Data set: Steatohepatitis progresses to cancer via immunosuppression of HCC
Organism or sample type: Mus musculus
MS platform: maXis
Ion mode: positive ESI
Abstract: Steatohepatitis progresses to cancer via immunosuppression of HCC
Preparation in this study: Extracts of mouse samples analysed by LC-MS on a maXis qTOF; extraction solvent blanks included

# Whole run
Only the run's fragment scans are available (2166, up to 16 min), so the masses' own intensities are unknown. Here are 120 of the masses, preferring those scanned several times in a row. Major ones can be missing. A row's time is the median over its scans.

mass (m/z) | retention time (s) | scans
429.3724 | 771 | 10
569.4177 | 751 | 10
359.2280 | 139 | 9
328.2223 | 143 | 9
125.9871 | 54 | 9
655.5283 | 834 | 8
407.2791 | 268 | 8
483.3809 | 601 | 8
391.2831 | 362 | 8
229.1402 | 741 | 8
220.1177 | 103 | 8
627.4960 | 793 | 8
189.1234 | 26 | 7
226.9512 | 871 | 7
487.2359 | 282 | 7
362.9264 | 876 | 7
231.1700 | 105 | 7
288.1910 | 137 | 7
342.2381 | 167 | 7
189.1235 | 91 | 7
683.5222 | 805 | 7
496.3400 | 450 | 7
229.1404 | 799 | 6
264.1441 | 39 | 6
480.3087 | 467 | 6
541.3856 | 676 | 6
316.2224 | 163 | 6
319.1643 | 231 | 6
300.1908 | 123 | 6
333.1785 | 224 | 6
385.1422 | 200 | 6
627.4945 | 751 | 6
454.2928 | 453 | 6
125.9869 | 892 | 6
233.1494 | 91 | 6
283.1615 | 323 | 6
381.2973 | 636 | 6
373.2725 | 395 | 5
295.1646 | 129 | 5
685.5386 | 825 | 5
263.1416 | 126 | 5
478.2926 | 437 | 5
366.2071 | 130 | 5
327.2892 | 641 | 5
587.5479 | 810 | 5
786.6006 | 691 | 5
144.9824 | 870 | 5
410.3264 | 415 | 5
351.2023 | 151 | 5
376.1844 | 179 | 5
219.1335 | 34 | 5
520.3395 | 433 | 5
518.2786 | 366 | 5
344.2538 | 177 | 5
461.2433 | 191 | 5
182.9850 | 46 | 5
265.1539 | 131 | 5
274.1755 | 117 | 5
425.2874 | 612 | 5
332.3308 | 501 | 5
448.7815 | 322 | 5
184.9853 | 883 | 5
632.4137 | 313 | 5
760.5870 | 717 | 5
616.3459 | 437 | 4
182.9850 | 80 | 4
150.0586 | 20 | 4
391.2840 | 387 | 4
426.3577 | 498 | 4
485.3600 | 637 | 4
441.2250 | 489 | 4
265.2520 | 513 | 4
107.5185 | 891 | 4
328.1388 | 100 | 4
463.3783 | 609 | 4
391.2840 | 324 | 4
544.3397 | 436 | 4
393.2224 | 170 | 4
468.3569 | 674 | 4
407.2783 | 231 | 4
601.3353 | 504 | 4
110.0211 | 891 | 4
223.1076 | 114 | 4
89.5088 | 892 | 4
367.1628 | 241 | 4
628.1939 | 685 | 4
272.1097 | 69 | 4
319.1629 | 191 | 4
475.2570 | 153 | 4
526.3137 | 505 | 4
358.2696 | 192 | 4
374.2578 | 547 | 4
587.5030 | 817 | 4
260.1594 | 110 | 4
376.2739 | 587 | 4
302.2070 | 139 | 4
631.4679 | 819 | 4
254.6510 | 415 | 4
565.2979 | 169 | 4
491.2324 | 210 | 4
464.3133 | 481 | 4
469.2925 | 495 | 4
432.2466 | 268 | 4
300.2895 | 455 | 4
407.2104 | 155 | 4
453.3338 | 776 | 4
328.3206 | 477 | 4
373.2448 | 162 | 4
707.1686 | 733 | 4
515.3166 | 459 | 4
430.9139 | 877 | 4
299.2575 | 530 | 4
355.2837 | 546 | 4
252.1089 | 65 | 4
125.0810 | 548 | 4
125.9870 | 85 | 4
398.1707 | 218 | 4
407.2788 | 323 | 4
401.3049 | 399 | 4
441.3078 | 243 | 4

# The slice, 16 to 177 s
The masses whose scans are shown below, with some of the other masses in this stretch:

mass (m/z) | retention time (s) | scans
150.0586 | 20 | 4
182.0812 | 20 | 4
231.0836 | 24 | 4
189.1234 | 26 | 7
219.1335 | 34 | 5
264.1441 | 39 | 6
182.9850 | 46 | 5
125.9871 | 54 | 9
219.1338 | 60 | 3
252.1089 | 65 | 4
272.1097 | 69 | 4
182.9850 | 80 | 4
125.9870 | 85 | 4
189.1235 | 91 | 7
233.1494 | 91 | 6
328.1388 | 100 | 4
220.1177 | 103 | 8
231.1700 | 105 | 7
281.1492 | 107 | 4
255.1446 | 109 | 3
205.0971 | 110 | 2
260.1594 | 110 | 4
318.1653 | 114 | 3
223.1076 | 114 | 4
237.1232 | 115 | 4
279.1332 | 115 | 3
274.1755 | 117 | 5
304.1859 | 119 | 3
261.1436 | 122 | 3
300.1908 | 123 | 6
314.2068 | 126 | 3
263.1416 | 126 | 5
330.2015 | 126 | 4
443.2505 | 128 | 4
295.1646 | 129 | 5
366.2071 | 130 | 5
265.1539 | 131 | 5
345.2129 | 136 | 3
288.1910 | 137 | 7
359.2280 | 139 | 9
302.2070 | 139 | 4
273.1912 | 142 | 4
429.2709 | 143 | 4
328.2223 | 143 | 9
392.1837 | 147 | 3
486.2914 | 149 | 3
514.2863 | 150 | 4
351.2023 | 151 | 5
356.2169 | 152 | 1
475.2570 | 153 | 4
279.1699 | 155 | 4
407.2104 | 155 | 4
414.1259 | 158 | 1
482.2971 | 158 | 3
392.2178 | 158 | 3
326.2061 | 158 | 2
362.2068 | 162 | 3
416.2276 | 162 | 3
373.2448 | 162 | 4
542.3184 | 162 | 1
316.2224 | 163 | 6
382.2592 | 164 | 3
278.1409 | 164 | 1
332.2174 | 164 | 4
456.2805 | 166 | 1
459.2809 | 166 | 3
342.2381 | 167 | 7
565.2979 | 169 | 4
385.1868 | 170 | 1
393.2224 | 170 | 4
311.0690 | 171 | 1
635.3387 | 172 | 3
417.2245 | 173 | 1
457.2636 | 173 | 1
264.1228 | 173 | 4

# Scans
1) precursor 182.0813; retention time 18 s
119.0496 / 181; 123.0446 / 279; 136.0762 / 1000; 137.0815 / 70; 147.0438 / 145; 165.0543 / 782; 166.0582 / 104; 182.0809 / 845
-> Neutral formula C9H11NO3 ([M+H]+); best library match Tyrosine, SMILES NC(Cc1ccc(O)cc1)C(=O)O.
Peak formulas, by exact mass:
- 119.0496 C8H7O+ loss of CH5NO2
- 123.0446 C7H7O2+ loss of C2H5NO
- 136.0762 C8H10NO+ loss of CH2O2
- 147.0438 C9H7O2+ loss of H2O + NH3
- 165.0543 C9H9O3+ loss of NH3
- 182.0809 C9H12NO3+ precursor

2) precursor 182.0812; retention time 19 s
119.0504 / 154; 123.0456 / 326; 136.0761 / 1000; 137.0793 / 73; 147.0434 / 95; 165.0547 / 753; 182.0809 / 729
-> Putatively Tyrosine (C9H11NO3, [M+H]+): NC(Cc1ccc(O)cc1)C(=O)O. Belongs to Carboxylic acids and derivatives.
Peak formulas, by exact mass:
- 136.0761 C8H10NO+ loss of CH2O2
- 147.0434 C9H7O2+ loss of H2O + NH3
- 165.0547 C9H9O3+ loss of NH3
- 182.0809 C9H12NO3+ precursor

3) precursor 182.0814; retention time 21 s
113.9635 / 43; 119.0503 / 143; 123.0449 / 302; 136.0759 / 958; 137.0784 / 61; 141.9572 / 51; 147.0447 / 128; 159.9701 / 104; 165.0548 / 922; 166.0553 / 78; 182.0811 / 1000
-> Level 2: Tyrosine | C9H11NO3 | [M+H]+ | NC(Cc1ccc(O)cc1)C(=O)O. Belongs to Organic acids and derivatives > Carboxylic acids and derivatives.
Peak formulas, by exact mass:
- 123.0449 C7H7O2+ loss of C2H5NO
- 136.0759 C8H10NO+ loss of CH2O2
- 147.0447 C9H7O2+ loss of H2O + NH3
- 165.0548 C9H9O3+ loss of NH3
- 182.0811 C9H12NO3+ precursor

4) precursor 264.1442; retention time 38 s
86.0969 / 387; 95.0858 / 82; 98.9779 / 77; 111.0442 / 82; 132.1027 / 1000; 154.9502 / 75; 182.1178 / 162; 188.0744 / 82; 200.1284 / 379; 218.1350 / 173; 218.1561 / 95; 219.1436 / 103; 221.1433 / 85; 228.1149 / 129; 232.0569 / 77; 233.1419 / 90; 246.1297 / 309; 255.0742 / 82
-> Ion formula C11H22NO6+; adduct and structure open.
Peak formulas, by exact mass:
- 86.0969 C5H12N+
- 95.0858 C7H11+
- 111.0442 C6H7O2+
- 132.1027 C6H14NO2+
- 182.1178 C10H16NO2+
- 200.1284 C10H18NO3+ loss of CH2O2 + H2O

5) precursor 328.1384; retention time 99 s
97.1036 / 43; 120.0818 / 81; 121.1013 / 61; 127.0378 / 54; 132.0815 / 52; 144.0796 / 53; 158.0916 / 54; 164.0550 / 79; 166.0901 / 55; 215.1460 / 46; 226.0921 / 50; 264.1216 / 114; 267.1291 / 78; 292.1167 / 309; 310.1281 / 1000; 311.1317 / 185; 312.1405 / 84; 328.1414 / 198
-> Ion formula C15H22NO7+; adduct and structure open.
Peak formulas, by exact mass:
- 121.1013 C9H13+
- 132.0815 C9H10N+
- 164.0550 C5H10NO5+
- 226.0921 C7H16NO7+
- 292.1167 C15H18NO5+ loss of 2 H2O
- 310.1281 C15H20NO6+ loss of H2O
- 328.1414 C15H22NO7+ precursor

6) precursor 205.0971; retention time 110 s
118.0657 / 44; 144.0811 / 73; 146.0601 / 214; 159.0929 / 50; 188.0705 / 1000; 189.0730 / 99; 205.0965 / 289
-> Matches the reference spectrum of Tryptophan. Formula C11H12N2O2, ion [M+H]+, structure NC(Cc1c[nH]c2ccccc12)C(=O)O. The isomer O=C(O)CNCc1c[nH]c2ccccc12 fits about as well.
Peak formulas, by exact mass:
- 118.0657 C8H8N+ loss of C3H5NO2
- 144.0811 C10H10N+ loss of CH3NO2
- 146.0601 C9H8NO+ loss of C2H5NO
- 188.0705 C11H10NO2+ loss of NH3
- 205.0965 C11H13N2O2+ precursor

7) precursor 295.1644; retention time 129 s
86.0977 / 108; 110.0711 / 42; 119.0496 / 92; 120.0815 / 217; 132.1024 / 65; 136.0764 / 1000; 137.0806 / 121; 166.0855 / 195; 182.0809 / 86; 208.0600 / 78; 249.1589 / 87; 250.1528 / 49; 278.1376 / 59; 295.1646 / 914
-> Tentative: H-Tyr-Leu-OH (C15H22N2O4, [M+H]+), CC(C)CC(NC(=O)C(N)Cc1ccc(O)cc1)C(=O)O, or a close isomer. Class: Organic acids and derivatives > Carboxylic acids and derivatives.
Peak formulas, by exact mass:
- 119.0496 C8H7O+
- 120.0815 C8H10N+
- 132.1024 C6H14NO2+
- 136.0764 C8H10NO+
- 166.0855 C9H12NO2+
- 249.1589 C14H21N2O2+ loss of CH2O2
- 278.1376 C15H20NO4+ loss of NH3
- 295.1646 C15H23N2O4+ precursor

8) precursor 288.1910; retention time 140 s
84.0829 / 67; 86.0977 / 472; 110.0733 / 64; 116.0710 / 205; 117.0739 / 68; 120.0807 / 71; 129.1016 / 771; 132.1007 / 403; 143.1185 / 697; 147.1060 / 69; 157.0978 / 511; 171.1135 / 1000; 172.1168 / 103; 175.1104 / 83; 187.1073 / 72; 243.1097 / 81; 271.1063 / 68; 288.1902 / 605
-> Ion C13H26N3O4+, likely [M+H]+ of C13H25N3O4; structure open.
Structure candidates for C13H25N3O4 [M+H]+, most likely first:
- Gly-Val-Leu, CC(C)CC(NC(=O)C(NC(=O)CN)C(C)C)C(=O)O: 0.16
- Gly-Leu-Val, CC(C)CC(NC(=O)CN)C(=O)NC(C(=O)O)C(C)C: 0.11
- Gly-Val-Ile, CCC(C)C(NC(=O)C(NC(=O)CN)C(C)C)C(=O)O: 0.09
- Gly-Ile-Val, CCC(C)C(NC(=O)CN)C(=O)NC(C(=O)O)C(C)C: 0.07
- other: 0.57
Peak formulas, by exact mass:
- 116.0710 C5H10NO2+
- 120.0807 C8H10N+
- 129.1016 C6H13N2O+
- 143.1185 C7H15N2O+
- 157.0978 C7H13N2O2+
- 171.1135 C8H15N2O2+
- 187.1073 C8H15N2O3+
- 288.1902 C13H26N3O4+ precursor

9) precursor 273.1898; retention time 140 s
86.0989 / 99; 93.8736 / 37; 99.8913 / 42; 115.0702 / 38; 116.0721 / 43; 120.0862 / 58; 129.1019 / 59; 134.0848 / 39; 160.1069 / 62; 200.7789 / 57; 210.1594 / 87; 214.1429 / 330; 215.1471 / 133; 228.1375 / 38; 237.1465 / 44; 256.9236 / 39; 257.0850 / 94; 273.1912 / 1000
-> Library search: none. No formula scored well.

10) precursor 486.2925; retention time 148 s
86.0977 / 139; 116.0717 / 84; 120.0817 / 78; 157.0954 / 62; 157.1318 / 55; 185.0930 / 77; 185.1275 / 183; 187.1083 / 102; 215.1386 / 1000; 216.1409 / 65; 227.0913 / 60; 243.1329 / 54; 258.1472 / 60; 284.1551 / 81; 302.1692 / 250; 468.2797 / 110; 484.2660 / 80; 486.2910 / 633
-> Ion C22H40N5O7+, likely [M+H]+ of C22H39N5O7; structure open. Likely class: Polypeptides.
Structure candidates for C22H39N5O7 [M+H]+, most likely first:
- CC(C)CC(N)C(=O)NC(C)C(=O)NC(CO)C(=O)N1CCCC1C(=O)NC(C(=O)O)C(C)C (in silico): 0.09
- CC(C)CC(NC(=O)C(C)N)C(=O)NC(CO)C(=O)N1CCCC1C(=O)NC(C(=O)O)C(C)C (in silico): 0.03
- other: 0.88
Peak formulas, by exact mass:
- 120.0817 C8H10N+
- 185.0930 C8H13N2O3+
- 187.1083 C8H15N2O3+
- 215.1386 C10H19N2O3+
- 227.0913 C11H15O5+
- 284.1551 C8H22N5O6+
- 468.2797 C22H38N5O6+ loss of H2O
- 486.2910 C22H40N5O7+ precursor

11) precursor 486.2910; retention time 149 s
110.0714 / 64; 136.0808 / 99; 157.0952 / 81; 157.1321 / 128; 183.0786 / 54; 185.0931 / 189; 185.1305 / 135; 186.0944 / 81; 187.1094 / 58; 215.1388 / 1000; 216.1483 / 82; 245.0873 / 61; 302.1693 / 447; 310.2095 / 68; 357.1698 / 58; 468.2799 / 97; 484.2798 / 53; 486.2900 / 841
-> Ion C22H40N5O7+, likely [M+H]+ of C22H39N5O7; structure open. Likely class: Polypeptides.
Structure candidates for C22H39N5O7 [M+H]+, most likely first:
- CC(C)CC(N)C(=O)NC(C)C(=O)NC(CO)C(=O)N1CCCC1C(=O)NC(C(=O)O)C(C)C (in silico): 0.09
- CC(C)CC(NC(=O)C(C)N)C(=O)NC(CO)C(=O)N1CCCC1C(=O)NC(C(=O)O)C(C)C (in silico): 0.03
- other: 0.88
Peak formulas, by exact mass:
- 110.0714 C5H8N3+
- 185.0931 C8H13N2O3+
- 215.1388 C10H19N2O3+
- 245.0873 C8H13N4O5+
- 310.2095 C11H28N5O5+
- 468.2799 C22H38N5O6+ loss of H2O
- 486.2900 C22H40N5O7+ precursor

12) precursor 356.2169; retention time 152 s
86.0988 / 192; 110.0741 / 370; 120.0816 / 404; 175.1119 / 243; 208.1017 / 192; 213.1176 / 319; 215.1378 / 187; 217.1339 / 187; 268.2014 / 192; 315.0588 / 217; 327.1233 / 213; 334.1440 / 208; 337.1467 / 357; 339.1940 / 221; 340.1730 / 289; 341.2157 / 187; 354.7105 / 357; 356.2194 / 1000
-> Tentative composition C17H30N3O5+. This scan alone may not settle the call.

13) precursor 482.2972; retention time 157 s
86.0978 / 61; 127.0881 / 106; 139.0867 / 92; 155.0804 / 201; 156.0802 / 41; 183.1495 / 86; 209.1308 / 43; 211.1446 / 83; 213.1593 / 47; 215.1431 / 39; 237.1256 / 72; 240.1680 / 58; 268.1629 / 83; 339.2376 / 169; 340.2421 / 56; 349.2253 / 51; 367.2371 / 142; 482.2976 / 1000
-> Ion C23H40N5O6+, likely [M+H]+ of C23H39N5O6; structure open. Likely class: Polypeptides.
Peak formulas, by exact mass:
- 139.0867 C7H11N2O+
- 155.0804 C5H9N5O+•
- 156.0802 C11H10N+
- 183.1495 C10H19N2O+
- 211.1446 C11H19N2O2+
- 213.1593 C11H21N2O2+
- 215.1431 C15H19O+
- 237.1256 C15H15N3+•
- 339.2376 C17H31N4O3+
- 482.2976 C23H40N5O6+ precursor

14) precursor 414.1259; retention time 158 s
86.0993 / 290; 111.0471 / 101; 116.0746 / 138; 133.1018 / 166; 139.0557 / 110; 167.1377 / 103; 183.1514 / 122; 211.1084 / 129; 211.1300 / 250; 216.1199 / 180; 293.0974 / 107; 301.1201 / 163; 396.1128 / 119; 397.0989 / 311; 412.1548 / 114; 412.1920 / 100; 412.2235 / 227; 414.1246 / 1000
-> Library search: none. No formula scored well. Precursor loses NH3 to 397.0989. By mass alone: 133.1018 C10H13+.

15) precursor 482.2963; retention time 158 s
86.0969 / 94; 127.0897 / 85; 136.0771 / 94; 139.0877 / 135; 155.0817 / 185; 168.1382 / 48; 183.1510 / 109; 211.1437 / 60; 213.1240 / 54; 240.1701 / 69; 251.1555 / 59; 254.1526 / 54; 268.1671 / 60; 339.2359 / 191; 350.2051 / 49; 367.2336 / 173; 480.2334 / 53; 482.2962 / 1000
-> Ion C23H40N5O6+, likely [M+H]+ of C23H39N5O6; structure open. Likely class: Polypeptides.
Peak formulas, by exact mass:
- 86.0969 C5H12N+
- 155.0817 C7H11N2O2+
- 168.1382 C10H18NO+
- 211.1437 C11H19N2O2+
- 213.1240 C10H17N2O3+
- 240.1701 C12H22N3O2+
- 251.1555 C17H19N2+
- 268.1671 C15H24O4+•
- 350.2051 C13H28N5O6+
- 367.2336 C18H31N4O4+
- 482.2962 C23H40N5O6+ precursor

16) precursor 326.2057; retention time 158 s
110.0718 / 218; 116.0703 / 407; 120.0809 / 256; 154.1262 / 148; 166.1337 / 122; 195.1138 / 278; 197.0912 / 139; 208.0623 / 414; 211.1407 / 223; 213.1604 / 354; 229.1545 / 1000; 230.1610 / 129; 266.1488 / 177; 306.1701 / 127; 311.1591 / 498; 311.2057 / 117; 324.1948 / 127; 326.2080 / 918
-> Tentative composition C16H28N3O4+. This scan alone may not settle the call.
Structure candidates, most likely first:
- Bestatin, CC(C)CC(NC(=O)C(O)C(N)Cc1ccccc1)C(=O)O as [M+NH4]+: 0.04
- CC(C)C(NC(=O)C1CCN(C(=O)C2CCCN2)CC1)C(=O)O as [M+H]+: 0.03
- Pro-Pro-Ile, CCC(C)C(NC(=O)C1CCCN1C(=O)C1CCCN1)C(=O)O as [M+H]+: 0.03
- other: 0.90
Peak formulas, by exact mass:
- 110.0718 C5H8N3+
- 116.0703 C5H10NO2+
- 120.0809 C8H10N+
- 166.1337 C9H16N3+
- 195.1138 C10H15N2O2+
- 197.0912 C9H13N2O3+
- 213.1604 C11H21N2O2+
- 229.1545 C11H21N2O3+ loss of C5H7NO
- 266.1488 C13H20N3O3+ loss of C3H8O
- 326.2080 C16H28N3O4+ precursor

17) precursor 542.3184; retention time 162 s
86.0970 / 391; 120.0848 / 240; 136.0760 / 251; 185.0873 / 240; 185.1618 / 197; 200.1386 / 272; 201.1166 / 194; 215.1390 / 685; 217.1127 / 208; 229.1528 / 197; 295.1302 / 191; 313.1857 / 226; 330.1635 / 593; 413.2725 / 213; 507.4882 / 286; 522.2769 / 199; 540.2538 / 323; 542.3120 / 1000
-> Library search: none. No formula scored well. By mass alone: 136.0760 C8H10NO+, 86.0970 C5H12N+.

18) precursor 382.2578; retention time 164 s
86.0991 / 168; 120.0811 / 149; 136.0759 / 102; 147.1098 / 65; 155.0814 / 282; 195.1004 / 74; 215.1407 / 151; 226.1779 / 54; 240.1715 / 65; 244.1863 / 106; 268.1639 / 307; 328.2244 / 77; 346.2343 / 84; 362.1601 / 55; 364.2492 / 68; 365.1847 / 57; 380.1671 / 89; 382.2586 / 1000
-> Tentative composition C21H36NO5+.

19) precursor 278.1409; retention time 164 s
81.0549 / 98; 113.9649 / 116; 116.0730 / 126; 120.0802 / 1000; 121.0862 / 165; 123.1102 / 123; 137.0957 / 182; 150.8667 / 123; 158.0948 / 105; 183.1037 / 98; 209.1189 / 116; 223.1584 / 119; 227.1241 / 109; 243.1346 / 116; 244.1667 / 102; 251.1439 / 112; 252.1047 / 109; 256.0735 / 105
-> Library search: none. No formula scored well. By mass alone: 120.0802 C8H10N+.

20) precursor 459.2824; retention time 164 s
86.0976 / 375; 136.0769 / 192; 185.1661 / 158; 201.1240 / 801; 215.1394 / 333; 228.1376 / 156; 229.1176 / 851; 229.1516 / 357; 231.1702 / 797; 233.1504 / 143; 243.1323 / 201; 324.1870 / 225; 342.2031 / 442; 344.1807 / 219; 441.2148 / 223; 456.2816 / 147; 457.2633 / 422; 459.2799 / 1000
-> Ion C21H39N4O7+, likely [M+H]+ of C21H38N4O7; structure open.
Peak formulas, by exact mass:
- 201.1240 C9H17N2O3+
- 215.1394 C10H19N2O3+
- 228.1376 C15H18NO+
- 229.1176 C10H17N2O4+
- 231.1702 C11H23N2O3+
- 233.1504 C10H21N2O4+
- 342.2031 C16H28N3O5+
- 344.1807 C15H26N3O6+
- 459.2799 C21H39N4O7+ precursor

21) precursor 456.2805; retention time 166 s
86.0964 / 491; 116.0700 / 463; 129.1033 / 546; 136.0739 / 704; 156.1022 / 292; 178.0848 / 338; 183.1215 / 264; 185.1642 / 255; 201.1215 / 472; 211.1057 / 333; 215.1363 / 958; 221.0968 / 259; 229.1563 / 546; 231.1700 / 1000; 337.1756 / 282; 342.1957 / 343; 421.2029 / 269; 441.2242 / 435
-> Ion C21H38N5O6+, likely [M+H]+ of C21H37N5O6; structure open. This scan alone may not settle the call.
Peak formulas, by exact mass:
- 86.0964 C5H12N+
- 116.0700 C5H10NO2+
- 156.1022 C8H14NO2+
- 178.0848 C8H10N4O+•
- 185.1642 C10H21N2O+
- 221.0968 C16H13O+
- 229.1563 C14H19N3+•
- 231.1700 C11H23N2O3+
- 337.1756 C17H25N2O5+

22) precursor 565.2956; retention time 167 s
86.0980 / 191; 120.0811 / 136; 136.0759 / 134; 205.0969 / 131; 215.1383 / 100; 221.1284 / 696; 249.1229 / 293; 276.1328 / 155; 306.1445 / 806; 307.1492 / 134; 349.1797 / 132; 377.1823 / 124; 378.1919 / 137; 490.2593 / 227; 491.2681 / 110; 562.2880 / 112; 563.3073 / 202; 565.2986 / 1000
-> Ion C26H41N6O8+, likely [M+H]+ of C26H40N6O8; structure open. Likely class: Polypeptides.
Peak formulas, by exact mass:
- 120.0811 C8H10N+
- 136.0759 C8H10NO+
- 205.0969 C11H13N2O2+
- 215.1383 C10H19N2O3+
- 221.1284 C12H17N2O2+
- 249.1229 C13H17N2O3+
- 306.1445 C15H20N3O4+
- 377.1823 C18H25N4O5+
- 378.1919 C20H28NO6+
- 565.2986 C26H41N6O8+ precursor

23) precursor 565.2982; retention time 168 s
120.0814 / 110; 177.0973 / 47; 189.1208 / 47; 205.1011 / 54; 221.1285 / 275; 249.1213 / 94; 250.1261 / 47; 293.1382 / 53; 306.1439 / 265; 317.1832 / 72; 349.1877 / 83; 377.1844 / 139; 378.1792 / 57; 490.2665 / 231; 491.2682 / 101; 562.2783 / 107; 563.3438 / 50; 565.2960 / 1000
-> Ion C26H41N6O8+, likely [M+H]+ of C26H40N6O8; structure open. Likely class: Polypeptides.
Peak formulas, by exact mass:
- 120.0814 C8H10N+
- 177.0973 C5H13N4O3+
- 205.1011 C16H13+
- 221.1285 C12H17N2O2+
- 293.1382 C16H21O5+
- 306.1439 C15H20N3O4+
- 349.1877 C17H25N4O4+
- 377.1844 C23H25N2O3+
- 490.2665 C24H36N5O6+ loss of C2H5NO2
- 565.2960 C26H41N6O8+ precursor

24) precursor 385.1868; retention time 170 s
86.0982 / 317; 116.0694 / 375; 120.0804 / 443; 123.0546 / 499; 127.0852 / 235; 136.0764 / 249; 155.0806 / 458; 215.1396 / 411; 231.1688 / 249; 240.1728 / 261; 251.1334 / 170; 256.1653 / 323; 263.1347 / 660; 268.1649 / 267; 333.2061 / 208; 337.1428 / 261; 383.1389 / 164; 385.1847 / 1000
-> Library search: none. No formula scored well. By mass alone: 136.0764 C8H10NO+, 120.0804 C8H10N+.

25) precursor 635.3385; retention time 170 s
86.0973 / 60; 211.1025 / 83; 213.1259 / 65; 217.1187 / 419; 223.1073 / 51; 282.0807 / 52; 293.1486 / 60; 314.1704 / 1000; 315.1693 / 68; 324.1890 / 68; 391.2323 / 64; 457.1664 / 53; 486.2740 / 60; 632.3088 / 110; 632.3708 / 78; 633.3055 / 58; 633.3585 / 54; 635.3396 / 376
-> Tentative composition C30H47N6O9+. This scan alone may not settle the call.
Peak formulas, by exact mass:
- 86.0973 C5H12N+
- 223.1073 C11H15N2O3+
- 314.1704 C14H24N3O5+
- 457.1664 C17H25N6O9+
- 635.3396 C30H47N6O9+ precursor

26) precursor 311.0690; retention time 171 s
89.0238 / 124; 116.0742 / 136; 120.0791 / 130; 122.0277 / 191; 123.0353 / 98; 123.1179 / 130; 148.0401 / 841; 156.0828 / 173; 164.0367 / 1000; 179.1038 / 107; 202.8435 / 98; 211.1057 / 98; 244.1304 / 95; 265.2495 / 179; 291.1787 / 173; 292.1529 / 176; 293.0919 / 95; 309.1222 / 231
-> Tentative composition C13H15N2O5S+.
Peak formulas, by exact mass:
- 89.0238 C3H5O3+
- 122.0277 C3H8NO2S+
- 148.0401 C8H6NO2+

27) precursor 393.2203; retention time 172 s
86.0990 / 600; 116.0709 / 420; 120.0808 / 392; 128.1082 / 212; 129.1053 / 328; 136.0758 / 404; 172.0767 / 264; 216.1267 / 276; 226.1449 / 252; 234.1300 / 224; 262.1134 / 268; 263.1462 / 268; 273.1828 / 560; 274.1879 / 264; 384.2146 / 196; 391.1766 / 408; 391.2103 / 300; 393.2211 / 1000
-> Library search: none. No formula scored well. By mass alone: 136.0758 C8H10NO+, 120.0808 C8H10N+, 116.0709 C5H10NO2+.

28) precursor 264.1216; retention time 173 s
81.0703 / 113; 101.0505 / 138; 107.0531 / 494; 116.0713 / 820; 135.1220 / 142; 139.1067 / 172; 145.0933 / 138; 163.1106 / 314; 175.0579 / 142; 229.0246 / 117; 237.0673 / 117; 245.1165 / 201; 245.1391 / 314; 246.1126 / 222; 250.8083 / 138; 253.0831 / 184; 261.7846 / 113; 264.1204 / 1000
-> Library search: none. No formula scored well. Precursor loses H2O to 246.1126. By mass alone: 116.0713 C5H10NO2+, 81.0703 C6H9+.

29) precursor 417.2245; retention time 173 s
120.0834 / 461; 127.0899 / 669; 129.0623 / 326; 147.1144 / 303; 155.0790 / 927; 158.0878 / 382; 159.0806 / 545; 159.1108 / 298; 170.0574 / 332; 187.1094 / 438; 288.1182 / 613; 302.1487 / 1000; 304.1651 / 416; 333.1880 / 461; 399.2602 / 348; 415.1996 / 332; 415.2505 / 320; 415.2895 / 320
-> Tentative composition C22H34NaO6+.

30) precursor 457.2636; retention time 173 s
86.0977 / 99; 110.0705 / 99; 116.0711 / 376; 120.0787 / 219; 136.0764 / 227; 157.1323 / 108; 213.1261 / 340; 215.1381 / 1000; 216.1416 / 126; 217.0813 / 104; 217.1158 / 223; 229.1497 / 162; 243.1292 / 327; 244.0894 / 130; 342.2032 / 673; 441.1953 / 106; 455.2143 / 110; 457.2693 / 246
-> Tentative composition C21H37N4O7+. This scan alone may not settle the call.
Peak formulas, by exact mass:
- 110.0705 C5H8N3+
- 116.0711 C5H10NO2+
- 136.0764 C8H10NO+
- 213.1261 C13H15N3+•
- 215.1381 C10H19N2O3+
- 217.0813 C8H13N2O5+
- 243.1292 C6H19N4O6+
- 244.0894 C18H12O+•
- 342.2032 C16H28N3O5+
- 457.2693 C21H37N4O7+ precursor

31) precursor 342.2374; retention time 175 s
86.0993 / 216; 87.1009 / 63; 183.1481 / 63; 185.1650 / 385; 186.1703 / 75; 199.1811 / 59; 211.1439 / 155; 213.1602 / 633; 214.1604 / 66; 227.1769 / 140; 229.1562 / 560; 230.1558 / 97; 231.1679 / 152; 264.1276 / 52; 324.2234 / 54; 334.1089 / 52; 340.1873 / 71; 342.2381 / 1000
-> [M+H]+ of C17H31N3O4; a weak lead is diprotin A, CCC(C)C(N)C(=O)N1CCCC1C(=O)NC(C(=O)O)C(C)CC or something close to it. This scan alone may not settle the call.
Structure candidates for C17H31N3O4 [M+H]+, most likely first:
- diprotin A, CCC(C)C(N)C(=O)N1CCCC1C(=O)NC(C(=O)O)C(C)CC: 0.26
- Leu-Pro-Ile, CCC(C)C(NC(=O)C1CCCN1C(=O)C(N)CC(C)C)C(=O)O: 0.08
- Ile-Pro-Leu, CCC(C)C(N)C(=O)N1CCCC1C(=O)NC(CC(C)C)C(=O)O: 0.04
- CCC(C)C(N)C(=O)N1CCCC1C(=O)NC(C(=O)OC)C(C)C (in silico): 0.03
- other: 0.59
Peak formulas, by exact mass:
- 185.1650 C10H21N2O+
- 199.1811 C11H23N2O+
- 211.1439 C11H19N2O2+
- 213.1602 C11H21N2O2+
- 229.1562 C14H19N3+•
- 342.2381 C17H32N3O4+ precursor

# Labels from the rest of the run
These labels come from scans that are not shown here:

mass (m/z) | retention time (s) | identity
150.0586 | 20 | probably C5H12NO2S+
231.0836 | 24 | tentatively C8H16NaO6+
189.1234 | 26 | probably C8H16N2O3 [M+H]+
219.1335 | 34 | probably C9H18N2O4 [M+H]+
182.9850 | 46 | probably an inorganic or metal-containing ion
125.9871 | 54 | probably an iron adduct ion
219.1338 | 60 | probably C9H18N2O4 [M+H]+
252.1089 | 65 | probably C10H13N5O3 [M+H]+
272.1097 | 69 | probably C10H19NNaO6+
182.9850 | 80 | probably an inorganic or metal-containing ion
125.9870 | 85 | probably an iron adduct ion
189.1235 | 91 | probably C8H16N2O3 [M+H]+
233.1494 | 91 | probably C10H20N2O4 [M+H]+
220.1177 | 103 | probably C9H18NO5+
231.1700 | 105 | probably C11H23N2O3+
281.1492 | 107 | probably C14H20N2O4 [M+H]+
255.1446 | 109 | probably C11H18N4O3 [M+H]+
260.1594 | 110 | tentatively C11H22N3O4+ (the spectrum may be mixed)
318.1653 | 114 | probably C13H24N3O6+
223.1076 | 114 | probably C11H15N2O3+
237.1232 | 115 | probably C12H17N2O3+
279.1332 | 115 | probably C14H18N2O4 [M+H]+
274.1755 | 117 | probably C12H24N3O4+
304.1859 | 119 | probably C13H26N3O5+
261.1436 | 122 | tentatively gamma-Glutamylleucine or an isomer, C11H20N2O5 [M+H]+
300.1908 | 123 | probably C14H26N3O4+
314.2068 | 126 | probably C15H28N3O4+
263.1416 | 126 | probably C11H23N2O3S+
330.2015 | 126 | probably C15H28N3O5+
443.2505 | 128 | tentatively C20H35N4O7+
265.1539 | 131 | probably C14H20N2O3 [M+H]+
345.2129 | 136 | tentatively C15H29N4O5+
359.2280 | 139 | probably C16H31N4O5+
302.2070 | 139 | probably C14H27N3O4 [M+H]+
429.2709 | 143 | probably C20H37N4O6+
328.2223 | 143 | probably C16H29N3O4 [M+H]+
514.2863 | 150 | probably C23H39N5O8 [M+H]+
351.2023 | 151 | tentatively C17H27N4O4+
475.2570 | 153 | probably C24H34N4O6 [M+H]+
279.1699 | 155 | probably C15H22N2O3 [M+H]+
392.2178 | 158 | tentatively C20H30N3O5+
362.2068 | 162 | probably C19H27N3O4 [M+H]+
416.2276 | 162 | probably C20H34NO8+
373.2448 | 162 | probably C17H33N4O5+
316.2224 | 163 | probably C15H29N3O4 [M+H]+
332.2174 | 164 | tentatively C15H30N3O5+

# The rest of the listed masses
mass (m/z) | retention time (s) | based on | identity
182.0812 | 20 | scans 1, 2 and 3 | putatively Tyrosine, C9H11NO3 [M+H]+
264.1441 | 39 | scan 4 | C11H22NO6+
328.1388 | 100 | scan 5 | C15H22NO7+
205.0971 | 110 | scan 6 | putatively Tryptophan or an isomer, C11H12N2O2 [M+H]+
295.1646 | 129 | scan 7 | tentatively H-Tyr-Leu-OH or an isomer, C15H22N2O4 [M+H]+
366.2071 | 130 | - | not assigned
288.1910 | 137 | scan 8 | probably C13H25N3O4 [M+H]+
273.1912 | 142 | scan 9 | not assigned
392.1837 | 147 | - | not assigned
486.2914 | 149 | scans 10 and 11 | probably C22H39N5O7 [M+H]+
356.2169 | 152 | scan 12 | tentatively C17H30N3O5+
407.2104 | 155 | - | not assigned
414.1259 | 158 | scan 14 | not assigned
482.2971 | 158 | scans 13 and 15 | probably C23H39N5O6 [M+H]+
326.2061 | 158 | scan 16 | tentatively C16H28N3O4+
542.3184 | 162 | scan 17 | not assigned
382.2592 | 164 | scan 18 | tentatively C21H36NO5+
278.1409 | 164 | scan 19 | not assigned
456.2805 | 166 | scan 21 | probably C21H37N5O6 [M+H]+
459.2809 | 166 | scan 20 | probably C21H38N4O7 [M+H]+
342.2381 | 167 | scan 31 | tentatively diprotin A or an isomer, C17H31N3O4 [M+H]+
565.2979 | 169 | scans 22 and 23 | probably C26H40N6O8 [M+H]+
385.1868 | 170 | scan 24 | not assigned
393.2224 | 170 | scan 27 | not assigned
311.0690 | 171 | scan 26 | tentatively C13H15N2O5S+
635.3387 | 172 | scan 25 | tentatively C30H47N6O9+
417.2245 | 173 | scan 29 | tentatively C22H34NaO6+
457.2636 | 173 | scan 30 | tentatively C21H37N4O7+
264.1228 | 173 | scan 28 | not assigned